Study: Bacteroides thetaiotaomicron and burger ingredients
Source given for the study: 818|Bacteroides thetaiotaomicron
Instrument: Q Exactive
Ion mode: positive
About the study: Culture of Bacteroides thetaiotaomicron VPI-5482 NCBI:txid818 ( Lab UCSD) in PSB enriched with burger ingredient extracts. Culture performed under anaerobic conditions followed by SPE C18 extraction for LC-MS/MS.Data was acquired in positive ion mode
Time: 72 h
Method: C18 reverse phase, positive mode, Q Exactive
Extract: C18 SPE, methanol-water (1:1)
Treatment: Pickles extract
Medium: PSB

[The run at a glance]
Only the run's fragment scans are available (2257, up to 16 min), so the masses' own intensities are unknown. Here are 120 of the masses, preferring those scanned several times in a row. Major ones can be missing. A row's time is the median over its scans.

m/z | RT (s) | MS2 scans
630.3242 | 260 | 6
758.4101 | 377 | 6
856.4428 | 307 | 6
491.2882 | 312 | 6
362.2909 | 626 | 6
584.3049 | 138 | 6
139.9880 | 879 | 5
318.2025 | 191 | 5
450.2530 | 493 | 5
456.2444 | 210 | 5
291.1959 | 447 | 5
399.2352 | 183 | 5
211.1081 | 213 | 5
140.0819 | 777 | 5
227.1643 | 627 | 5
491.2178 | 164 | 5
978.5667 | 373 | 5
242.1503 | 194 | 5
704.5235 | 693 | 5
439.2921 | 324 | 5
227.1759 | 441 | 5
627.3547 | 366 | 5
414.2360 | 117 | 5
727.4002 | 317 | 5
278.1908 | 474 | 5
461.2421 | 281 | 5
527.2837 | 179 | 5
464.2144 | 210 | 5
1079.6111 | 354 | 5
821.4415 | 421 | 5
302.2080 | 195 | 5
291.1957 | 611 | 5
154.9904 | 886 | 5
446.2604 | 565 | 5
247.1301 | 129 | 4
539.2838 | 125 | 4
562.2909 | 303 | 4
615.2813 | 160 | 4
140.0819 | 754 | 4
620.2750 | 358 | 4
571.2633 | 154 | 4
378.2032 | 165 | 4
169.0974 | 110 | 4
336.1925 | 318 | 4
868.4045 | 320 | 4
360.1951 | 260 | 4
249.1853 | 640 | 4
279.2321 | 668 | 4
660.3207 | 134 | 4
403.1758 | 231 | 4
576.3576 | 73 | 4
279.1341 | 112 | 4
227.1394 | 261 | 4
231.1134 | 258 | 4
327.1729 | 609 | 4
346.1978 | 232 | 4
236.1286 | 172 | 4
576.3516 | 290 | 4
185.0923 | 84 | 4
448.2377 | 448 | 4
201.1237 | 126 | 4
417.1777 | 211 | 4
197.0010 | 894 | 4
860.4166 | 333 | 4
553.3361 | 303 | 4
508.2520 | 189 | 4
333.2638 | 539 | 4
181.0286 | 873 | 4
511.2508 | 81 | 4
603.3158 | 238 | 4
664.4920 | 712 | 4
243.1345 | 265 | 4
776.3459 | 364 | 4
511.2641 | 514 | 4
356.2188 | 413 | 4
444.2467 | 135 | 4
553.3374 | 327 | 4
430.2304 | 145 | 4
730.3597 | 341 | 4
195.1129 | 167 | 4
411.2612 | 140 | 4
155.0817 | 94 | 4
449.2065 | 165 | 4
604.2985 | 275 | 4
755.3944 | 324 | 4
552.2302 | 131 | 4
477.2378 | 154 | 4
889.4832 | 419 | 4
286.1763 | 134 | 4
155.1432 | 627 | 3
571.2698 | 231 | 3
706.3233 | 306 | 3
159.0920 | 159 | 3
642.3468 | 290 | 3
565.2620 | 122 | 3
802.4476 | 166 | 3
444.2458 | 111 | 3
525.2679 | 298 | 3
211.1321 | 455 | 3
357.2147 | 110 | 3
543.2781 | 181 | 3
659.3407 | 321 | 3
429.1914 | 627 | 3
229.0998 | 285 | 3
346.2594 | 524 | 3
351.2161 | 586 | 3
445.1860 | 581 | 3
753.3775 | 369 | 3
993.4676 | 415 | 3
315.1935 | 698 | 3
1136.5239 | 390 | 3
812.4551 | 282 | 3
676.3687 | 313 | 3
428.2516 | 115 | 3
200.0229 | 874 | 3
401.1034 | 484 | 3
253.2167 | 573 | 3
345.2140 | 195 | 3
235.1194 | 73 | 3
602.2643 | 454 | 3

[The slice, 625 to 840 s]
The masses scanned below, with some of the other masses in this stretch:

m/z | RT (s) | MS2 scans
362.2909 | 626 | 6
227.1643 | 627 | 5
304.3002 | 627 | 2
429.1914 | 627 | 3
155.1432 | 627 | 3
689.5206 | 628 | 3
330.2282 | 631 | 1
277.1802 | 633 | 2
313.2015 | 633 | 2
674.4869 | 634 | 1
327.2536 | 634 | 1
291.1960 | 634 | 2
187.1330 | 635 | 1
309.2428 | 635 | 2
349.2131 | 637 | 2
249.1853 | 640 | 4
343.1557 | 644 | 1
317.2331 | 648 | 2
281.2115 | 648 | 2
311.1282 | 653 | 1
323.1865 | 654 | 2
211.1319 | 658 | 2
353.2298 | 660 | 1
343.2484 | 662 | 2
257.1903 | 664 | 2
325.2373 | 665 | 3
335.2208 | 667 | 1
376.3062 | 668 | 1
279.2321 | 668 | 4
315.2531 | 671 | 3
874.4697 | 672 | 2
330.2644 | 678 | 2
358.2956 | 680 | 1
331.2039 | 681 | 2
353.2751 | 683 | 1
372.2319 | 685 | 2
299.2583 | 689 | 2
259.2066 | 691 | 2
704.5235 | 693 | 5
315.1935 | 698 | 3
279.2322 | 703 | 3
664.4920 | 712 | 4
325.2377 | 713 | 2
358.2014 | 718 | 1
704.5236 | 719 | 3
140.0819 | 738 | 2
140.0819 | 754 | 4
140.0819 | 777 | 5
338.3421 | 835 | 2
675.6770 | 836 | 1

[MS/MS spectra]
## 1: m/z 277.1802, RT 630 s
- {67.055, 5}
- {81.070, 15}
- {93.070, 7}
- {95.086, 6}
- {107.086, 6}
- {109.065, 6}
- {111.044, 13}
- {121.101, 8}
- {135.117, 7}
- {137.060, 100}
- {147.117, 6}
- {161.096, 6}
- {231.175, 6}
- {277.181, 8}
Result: Ion formula C17H25O3+; adduct and structure open.
Fragment ions: 277.181 C17H25O3+ precursor; 231.175 C16H23O+ (loss of CH2O2); 161.096 C11H13O+ (loss of C6H12O2); 147.117 C11H15+ (loss of C6H10O3); 137.060 C8H9O2+ (loss of C9H16O); 135.117 C10H15+ (loss of C7H10O3); 121.101 C9H13+ (loss of C8H12O3); 111.044 C6H7O2+ (loss of C11H18O); 109.065 C7H9O+ (loss of C10H16O2); 107.086 C8H11+ (loss of C9H14O3); 95.086 C7H11+ (loss of C10H14O3); 93.070 C7H9+ (loss of C10H16O3); 81.070 C6H9+ (loss of C11H16O3); 67.055 C5H7+

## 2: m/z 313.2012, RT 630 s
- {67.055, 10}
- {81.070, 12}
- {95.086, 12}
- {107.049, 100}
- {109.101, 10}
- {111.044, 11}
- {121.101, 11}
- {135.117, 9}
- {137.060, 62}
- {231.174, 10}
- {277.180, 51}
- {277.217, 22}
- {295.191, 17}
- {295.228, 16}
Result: C17H29O5+; most likely C17H28O5 as [M+H]+. No structure assigned.
Chance of each structure for C17H28O5 [M+H]+: 11-(2-hydroxy-3,4-dimethyl-5-oxofuran-2-yl)undecanoic acid, CC1=C(C)C(O)(CCCCCCCCCCC(=O)O)OC1=O: 0.46; not listed: 0.54
Fragment ions: 295.191 C17H27O4+ (loss of H2O); 277.180 C17H25O3+ (loss of 2 H2O); 231.174 C16H23O+; 137.060 C8H9O2+ (loss of C9H20O3); 135.117 C10H15+ (loss of C7H14O5); 121.101 C9H13+ (loss of C8H16O5); 111.044 C6H7O2+; 109.101 C8H13+; 107.049 C7H7O+; 95.086 C7H11+; 81.070 C6H9+; 67.055 C5H7+

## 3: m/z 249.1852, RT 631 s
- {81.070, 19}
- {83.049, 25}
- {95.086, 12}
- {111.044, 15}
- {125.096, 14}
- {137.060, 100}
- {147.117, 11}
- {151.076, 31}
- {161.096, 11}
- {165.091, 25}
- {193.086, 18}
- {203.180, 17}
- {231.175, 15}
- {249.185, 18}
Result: Ion formula C16H25O2+; adduct and structure open.
Fragment ions: 249.185 C16H25O2+ precursor; 231.175 C16H23O+ (loss of H2O); 203.180 C15H23+ (loss of CH2O2); 165.091 C10H13O2+ (loss of C6H12); 161.096 C11H13O+ (loss of C5H12O); 151.076 C9H11O2+ (loss of C7H14); 147.117 C11H15+ (loss of C5H10O2); 137.060 C8H9O2+ (loss of C8H16); 125.096 C8H13O+ (loss of C8H12O); 111.044 C6H7O2+ (loss of C10H18); 95.086 C7H11+ (loss of C9H14O2); 83.049 C5H7O+ (loss of C11H18O); 81.070 C6H9+ (loss of C10H16O2)

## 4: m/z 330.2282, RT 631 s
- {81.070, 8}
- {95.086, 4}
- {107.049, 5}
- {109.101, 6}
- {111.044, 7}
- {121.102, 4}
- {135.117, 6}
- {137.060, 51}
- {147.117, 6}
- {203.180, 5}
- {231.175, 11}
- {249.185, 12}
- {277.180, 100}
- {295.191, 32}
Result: Comes out with scan 2, and the two masses fit one molecule, C17H28O5, as [M+H]+ there and [M+NH4]+ here. So this ion is probably C17H32NO5+.
Chance of each structure for C17H28O5 [M+NH4]+: 11-(2-hydroxy-3,4-dimethyl-5-oxofuran-2-yl)undecanoic acid, CC1=C(C)C(O)(CCCCCCCCCCC(=O)O)OC1=O: 0.41; O=C(O)CCCCCCCCCCCCC1=CC(=O)OC1O (in silico): 0.03; not listed: 0.56
Fragment ions: 295.191 C17H27O4+ (loss of H2O + NH3); 277.180 C17H25O3+ (loss of 2 H2O + NH3); 249.185 C16H25O2+; 231.175 C16H23O+; 203.180 C15H23+; 147.117 C11H15+; 137.060 C8H9O2+; 135.117 C10H15+ (loss of C7H17NO5); 121.102 C9H13+; 111.044 C6H7O2+; 109.101 C8H13+; 107.049 C7H7O+; 95.086 C7H11+; 81.070 C6H9+

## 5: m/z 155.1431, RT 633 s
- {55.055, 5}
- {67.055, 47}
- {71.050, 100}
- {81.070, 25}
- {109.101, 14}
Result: Ion formula C10H19O+; adduct and structure open.
Fragment ions: 109.101 C8H13+ (loss of C2H6O); 81.070 C6H9+ (loss of C4H10O); 71.050 C4H7O+ (loss of C6H12); 67.055 C5H7+ (loss of C5H12O); 55.055 C4H7+ (loss of C6H12O)

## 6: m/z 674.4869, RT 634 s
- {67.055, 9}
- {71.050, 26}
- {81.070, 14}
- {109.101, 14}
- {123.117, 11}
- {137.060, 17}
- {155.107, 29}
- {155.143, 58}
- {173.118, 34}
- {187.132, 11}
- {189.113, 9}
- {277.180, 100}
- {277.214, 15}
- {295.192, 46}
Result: Fragments with one fitting formula: 173.118 C9H17O3+, 155.143 C10H19O+, 155.107 C9H15O2+, 137.060 C8H9O2+, 123.117 C9H15+, 109.101 C8H13+, 81.070 C6H9+, 71.050 C4H7O+, 67.055 C5H7+. No formula scored well. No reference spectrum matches.

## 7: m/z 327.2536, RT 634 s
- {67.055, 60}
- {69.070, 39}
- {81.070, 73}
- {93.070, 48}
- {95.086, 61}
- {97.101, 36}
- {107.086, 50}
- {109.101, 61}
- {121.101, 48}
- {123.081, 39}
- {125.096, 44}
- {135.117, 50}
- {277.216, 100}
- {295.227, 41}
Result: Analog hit: FA 18:1;O methyl ester | [M+H-H2O]+ | delta +31.9898 | +O2. Ion formula C19H35O4+. Treat the relationship as a lead only.
Fragment ions: 295.227 C18H31O3+ (loss of CH4O); 277.216 C18H29O2+; 135.117 C10H15+ (loss of C9H20O4); 125.096 C8H13O+; 121.101 C9H13+; 109.101 C8H13+; 107.086 C8H11+; 97.101 C7H13+; 95.086 C7H11+; 93.070 C7H9+; 81.070 C6H9+; 69.070 C5H9+; 67.055 C5H7+

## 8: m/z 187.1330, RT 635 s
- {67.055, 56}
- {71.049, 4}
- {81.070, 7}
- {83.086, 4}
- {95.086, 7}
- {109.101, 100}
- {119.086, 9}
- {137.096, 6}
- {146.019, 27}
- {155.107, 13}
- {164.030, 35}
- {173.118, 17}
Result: C10H19O3+; most likely C10H18O3 as [M+H]+. No structure assigned.
Chance of each structure for C10H18O3 [M+H]+: Methyl 9-oxononanoate, COC(=O)CCCCCCCC=O: 0.33; not listed: 0.67
Fragment ions: 173.118 C9H17O3+ (loss of CH2); 155.107 C9H15O2+ (loss of CH4O); 137.096 C9H13O+; 119.086 C9H11+; 109.101 C8H13+ (loss of C2H6O3); 95.086 C7H11+ (loss of C3H8O3); 83.086 C6H11+ (loss of C4H8O3); 81.070 C6H9+ (loss of C4H10O3); 71.049 C4H7O+ (loss of C6H12O2); 67.055 C5H7+ (loss of C5H12O3)

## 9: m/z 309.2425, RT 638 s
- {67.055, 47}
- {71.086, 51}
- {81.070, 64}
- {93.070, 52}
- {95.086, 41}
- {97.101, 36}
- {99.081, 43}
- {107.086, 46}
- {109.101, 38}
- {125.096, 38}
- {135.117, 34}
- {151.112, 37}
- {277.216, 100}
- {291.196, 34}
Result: Ion formula C19H33O3+; adduct and structure open. Likely class: Fatty Acyls.
Fragment ions: 277.216 C18H29O2+ (loss of CH4O); 151.112 C10H15O+ (loss of C9H18O2); 135.117 C10H15+ (loss of C9H18O3); 125.096 C8H13O+ (loss of C11H20O2); 109.101 C8H13+; 107.086 C8H11+; 99.081 C6H11O+; 97.101 C7H13+; 95.086 C7H11+; 93.070 C7H9+; 81.070 C6H9+; 71.086 C5H11+; 67.055 C5H7+

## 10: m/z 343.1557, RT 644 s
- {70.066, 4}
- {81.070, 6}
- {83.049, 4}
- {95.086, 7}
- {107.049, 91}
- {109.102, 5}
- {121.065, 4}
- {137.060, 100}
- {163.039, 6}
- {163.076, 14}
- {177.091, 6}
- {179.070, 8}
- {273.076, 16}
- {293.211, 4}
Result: Fragments with one fitting formula: 109.102 C8H13+, 107.049 C7H7O+, 95.086 C7H11+, 81.070 C6H9+. Tentative formulas, best first: C20H23O5+ 0.32. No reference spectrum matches. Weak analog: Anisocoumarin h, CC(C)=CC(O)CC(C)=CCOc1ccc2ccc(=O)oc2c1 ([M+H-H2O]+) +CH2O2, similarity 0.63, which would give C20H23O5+.

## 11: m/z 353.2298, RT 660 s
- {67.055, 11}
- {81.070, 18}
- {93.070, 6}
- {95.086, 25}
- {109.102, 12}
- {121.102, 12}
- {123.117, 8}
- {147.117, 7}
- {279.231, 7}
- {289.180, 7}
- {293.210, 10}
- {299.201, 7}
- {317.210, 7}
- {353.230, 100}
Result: Fragments with one fitting formula: 147.117 C11H15+, 123.117 C9H15+, 121.102 C9H13+, 109.102 C8H13+, 95.086 C7H11+, 93.070 C7H9+, 81.070 C6H9+, 67.055 C5H7+. No formula scored well. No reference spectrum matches.

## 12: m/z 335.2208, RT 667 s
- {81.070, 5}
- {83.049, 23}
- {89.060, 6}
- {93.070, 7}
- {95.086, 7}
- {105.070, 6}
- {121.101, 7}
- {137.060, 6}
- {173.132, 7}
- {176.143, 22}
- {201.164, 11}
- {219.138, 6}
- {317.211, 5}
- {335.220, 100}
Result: Mass differences fit H2O to 317.211. Fragments with one fitting formula: 173.132 C13H17+, 121.101 C9H13+, 105.070 C8H9+, 95.086 C7H11+, 93.070 C7H9+, 89.060 C4H9O2+, 83.049 C5H7O+, 81.070 C6H9+. No formula scored well. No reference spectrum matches.

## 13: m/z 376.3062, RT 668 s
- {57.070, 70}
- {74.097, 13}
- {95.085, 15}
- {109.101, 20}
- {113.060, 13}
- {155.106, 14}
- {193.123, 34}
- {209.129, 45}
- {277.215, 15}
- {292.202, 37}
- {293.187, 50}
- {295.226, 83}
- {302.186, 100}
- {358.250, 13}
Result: C20H42NO5+; most likely C20H38O5 as [M+NH4]+. No structure assigned. A better scan would help confirm this.
Fragment ions: 295.226 C18H31O3+; 193.123 C12H17O2+; 155.106 C9H15O2+; 113.060 C6H9O2+; 109.101 C8H13+; 95.085 C7H11+; 57.070 C4H9+

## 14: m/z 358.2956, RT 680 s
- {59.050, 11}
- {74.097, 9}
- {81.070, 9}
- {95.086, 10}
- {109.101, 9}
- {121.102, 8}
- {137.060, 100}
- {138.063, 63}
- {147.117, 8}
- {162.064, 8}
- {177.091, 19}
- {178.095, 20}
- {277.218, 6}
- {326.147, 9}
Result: Tentative composition C20H40NO4+. Another ion of the same compound would help confirm this.
Fragment ions: 177.091 C11H13O2+; 147.117 C11H15+; 137.060 C8H9O2+; 121.102 C9H13+; 109.101 C8H13+; 95.086 C7H11+; 81.070 C6H9+; 74.097 C4H12N+; 59.050 C3H7O+

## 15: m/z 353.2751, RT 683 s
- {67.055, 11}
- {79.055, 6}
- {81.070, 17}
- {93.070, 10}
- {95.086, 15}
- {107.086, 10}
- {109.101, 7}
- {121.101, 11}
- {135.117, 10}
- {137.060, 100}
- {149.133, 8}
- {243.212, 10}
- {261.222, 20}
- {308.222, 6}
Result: Fragments with one fitting formula: 149.133 C11H17+, 135.117 C10H15+, 121.101 C9H13+, 109.101 C8H13+, 107.086 C8H11+, 95.086 C7H11+, 93.070 C7H9+, 81.070 C6H9+, 79.055 C6H7+, 67.055 C5H7+. No formula scored well. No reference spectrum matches.

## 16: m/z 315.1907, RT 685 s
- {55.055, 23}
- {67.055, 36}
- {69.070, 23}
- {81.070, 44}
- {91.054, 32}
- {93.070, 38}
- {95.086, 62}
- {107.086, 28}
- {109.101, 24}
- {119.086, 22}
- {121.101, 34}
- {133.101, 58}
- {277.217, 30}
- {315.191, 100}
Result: Fragments with one fitting formula: 133.101 C10H13+, 121.101 C9H13+, 119.086 C9H11+, 109.101 C8H13+, 107.086 C8H11+, 95.086 C7H11+, 93.070 C7H9+, 91.054 C7H7+, 81.070 C6H9+, 69.070 C5H9+, 67.055 C5H7+, 55.055 C4H7+. No formula scored well. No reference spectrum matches.

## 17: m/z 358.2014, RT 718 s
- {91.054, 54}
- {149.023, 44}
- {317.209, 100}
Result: Tentative composition C21H28NO4+. Some main peaks are unassigned, so the spectrum may be mixed.

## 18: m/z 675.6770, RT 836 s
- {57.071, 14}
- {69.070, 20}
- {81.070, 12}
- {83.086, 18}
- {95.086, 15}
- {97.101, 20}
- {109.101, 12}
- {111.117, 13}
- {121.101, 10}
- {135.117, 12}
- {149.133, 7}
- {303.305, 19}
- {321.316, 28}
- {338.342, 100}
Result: Tentative composition C44H87N2O2+.
Fragment ions: 338.342 C22H44NO+; 321.316 C22H41O+; 303.305 C22H39+; 149.133 C11H17+; 135.117 C10H15+; 121.101 C9H13+; 111.117 C8H15+; 109.101 C8H13+; 97.101 C7H13+; 95.086 C7H11+; 83.086 C6H11+; 81.070 C6H9+; 69.070 C5H9+; 57.071 C4H9+

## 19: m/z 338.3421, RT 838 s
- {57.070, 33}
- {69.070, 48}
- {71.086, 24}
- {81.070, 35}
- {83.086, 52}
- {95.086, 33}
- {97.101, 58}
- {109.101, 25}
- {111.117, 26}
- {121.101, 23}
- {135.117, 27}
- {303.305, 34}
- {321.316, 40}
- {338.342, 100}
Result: C22H43NO, seen as [M+H]+: FA 22:1 amide. The chain is known only by its carbons and double bonds. (fatty acid amide).
Fragment ions: 338.342 C22H44NO+ precursor; 321.316 C22H41O+ (loss of NH3); 303.305 C22H39+ (loss of H2O + NH3); 135.117 C10H15+; 121.101 C9H13+; 111.117 C8H15+; 109.101 C8H13+; 97.101 C7H13+; 95.086 C7H11+; 83.086 C6H11+; 81.070 C6H9+; 71.086 C5H11+; 69.070 C5H9+; 57.070 C4H9+

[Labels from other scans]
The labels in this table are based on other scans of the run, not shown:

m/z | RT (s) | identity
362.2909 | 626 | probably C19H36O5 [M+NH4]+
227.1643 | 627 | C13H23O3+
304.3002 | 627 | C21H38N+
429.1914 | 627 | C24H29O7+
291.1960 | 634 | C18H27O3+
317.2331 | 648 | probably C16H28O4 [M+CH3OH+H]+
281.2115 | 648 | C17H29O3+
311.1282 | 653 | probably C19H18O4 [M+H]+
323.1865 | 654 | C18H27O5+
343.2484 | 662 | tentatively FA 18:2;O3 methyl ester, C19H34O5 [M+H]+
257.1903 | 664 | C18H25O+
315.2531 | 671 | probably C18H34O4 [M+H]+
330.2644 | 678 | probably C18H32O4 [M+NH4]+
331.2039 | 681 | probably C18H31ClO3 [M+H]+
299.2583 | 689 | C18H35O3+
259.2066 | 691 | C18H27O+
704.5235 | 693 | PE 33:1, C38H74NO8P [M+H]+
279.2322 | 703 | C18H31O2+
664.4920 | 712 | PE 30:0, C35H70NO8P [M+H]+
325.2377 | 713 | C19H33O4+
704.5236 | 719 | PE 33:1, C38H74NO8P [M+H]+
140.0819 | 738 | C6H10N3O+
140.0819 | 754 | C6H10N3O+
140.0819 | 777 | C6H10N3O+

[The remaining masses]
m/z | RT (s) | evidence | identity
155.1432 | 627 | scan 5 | C10H19O+
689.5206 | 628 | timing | probably [2M+H]+ of the molecule that gives 362.2909 (C19H36O5)
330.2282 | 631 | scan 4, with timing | probably [M+NH4]+ of the molecule that gives 313.2015 (C17H28O5)
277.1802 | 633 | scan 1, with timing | probably [M+H-2H2O]+ of the molecule that gives 313.2015 (C17H28O5)
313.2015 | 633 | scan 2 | probably C17H28O5 [M+H]+
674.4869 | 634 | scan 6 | unknown
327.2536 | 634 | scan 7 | C19H35O4+
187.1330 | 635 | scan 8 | probably C10H18O3 [M+H]+
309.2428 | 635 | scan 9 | C19H33O3+
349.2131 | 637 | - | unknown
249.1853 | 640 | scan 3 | C16H25O2+
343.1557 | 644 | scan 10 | unknown
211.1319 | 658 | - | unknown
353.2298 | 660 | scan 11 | unknown
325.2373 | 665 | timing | probably [M+H-H2O]+ of the molecule that gives 343.2484 (tentatively FA 18:2;O3 methyl ester)
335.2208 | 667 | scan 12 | unknown
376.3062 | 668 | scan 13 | probably C20H38O5 [M+NH4]+
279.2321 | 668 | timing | probably [M+H-2H2O]+ of the molecule that gives 315.2531 (C18H34O4)
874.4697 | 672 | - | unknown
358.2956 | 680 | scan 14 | tentatively C20H40NO4+
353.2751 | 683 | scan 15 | unknown
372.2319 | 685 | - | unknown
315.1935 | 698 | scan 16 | unknown
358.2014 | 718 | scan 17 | tentatively C21H28NO4+ (the spectrum may be mixed)
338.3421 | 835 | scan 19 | putatively FA 22:1 amide, C22H43NO [M+H]+, usually a lab contaminant
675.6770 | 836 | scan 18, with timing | probably [2M+H]+ of the molecule that gives 338.3421 (putatively FA 22:1 amide), usually a lab contaminant

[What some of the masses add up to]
- At 626 s, 2 masses probably come from one molecule, C19H36O5: 362.2909 [M+NH4]+ and 689.5206 [2M+H]+.
- At 633 s, 3 masses probably come from one molecule, C17H28O5: 313.2015 [M+H]+, 330.2282 [M+NH4]+ and 277.1802 [M+H-2H2O]+.
- At 662 s, 2 masses probably come from one molecule, tentatively FA 18:2;O3 methyl ester (C19H34O5): 343.2484 [M+H]+ and 325.2373 [M+H-H2O]+.
- At 671 s, 2 masses probably come from one molecule, C18H34O4: 315.2531 [M+H]+ and 279.2321 [M+H-2H2O]+.
- At 835 s, 2 masses probably come from one molecule, putatively FA 22:1 amide (C22H43NO), usually a lab contaminant: 338.3421 [M+H]+ and 675.6770 [2M+H]+.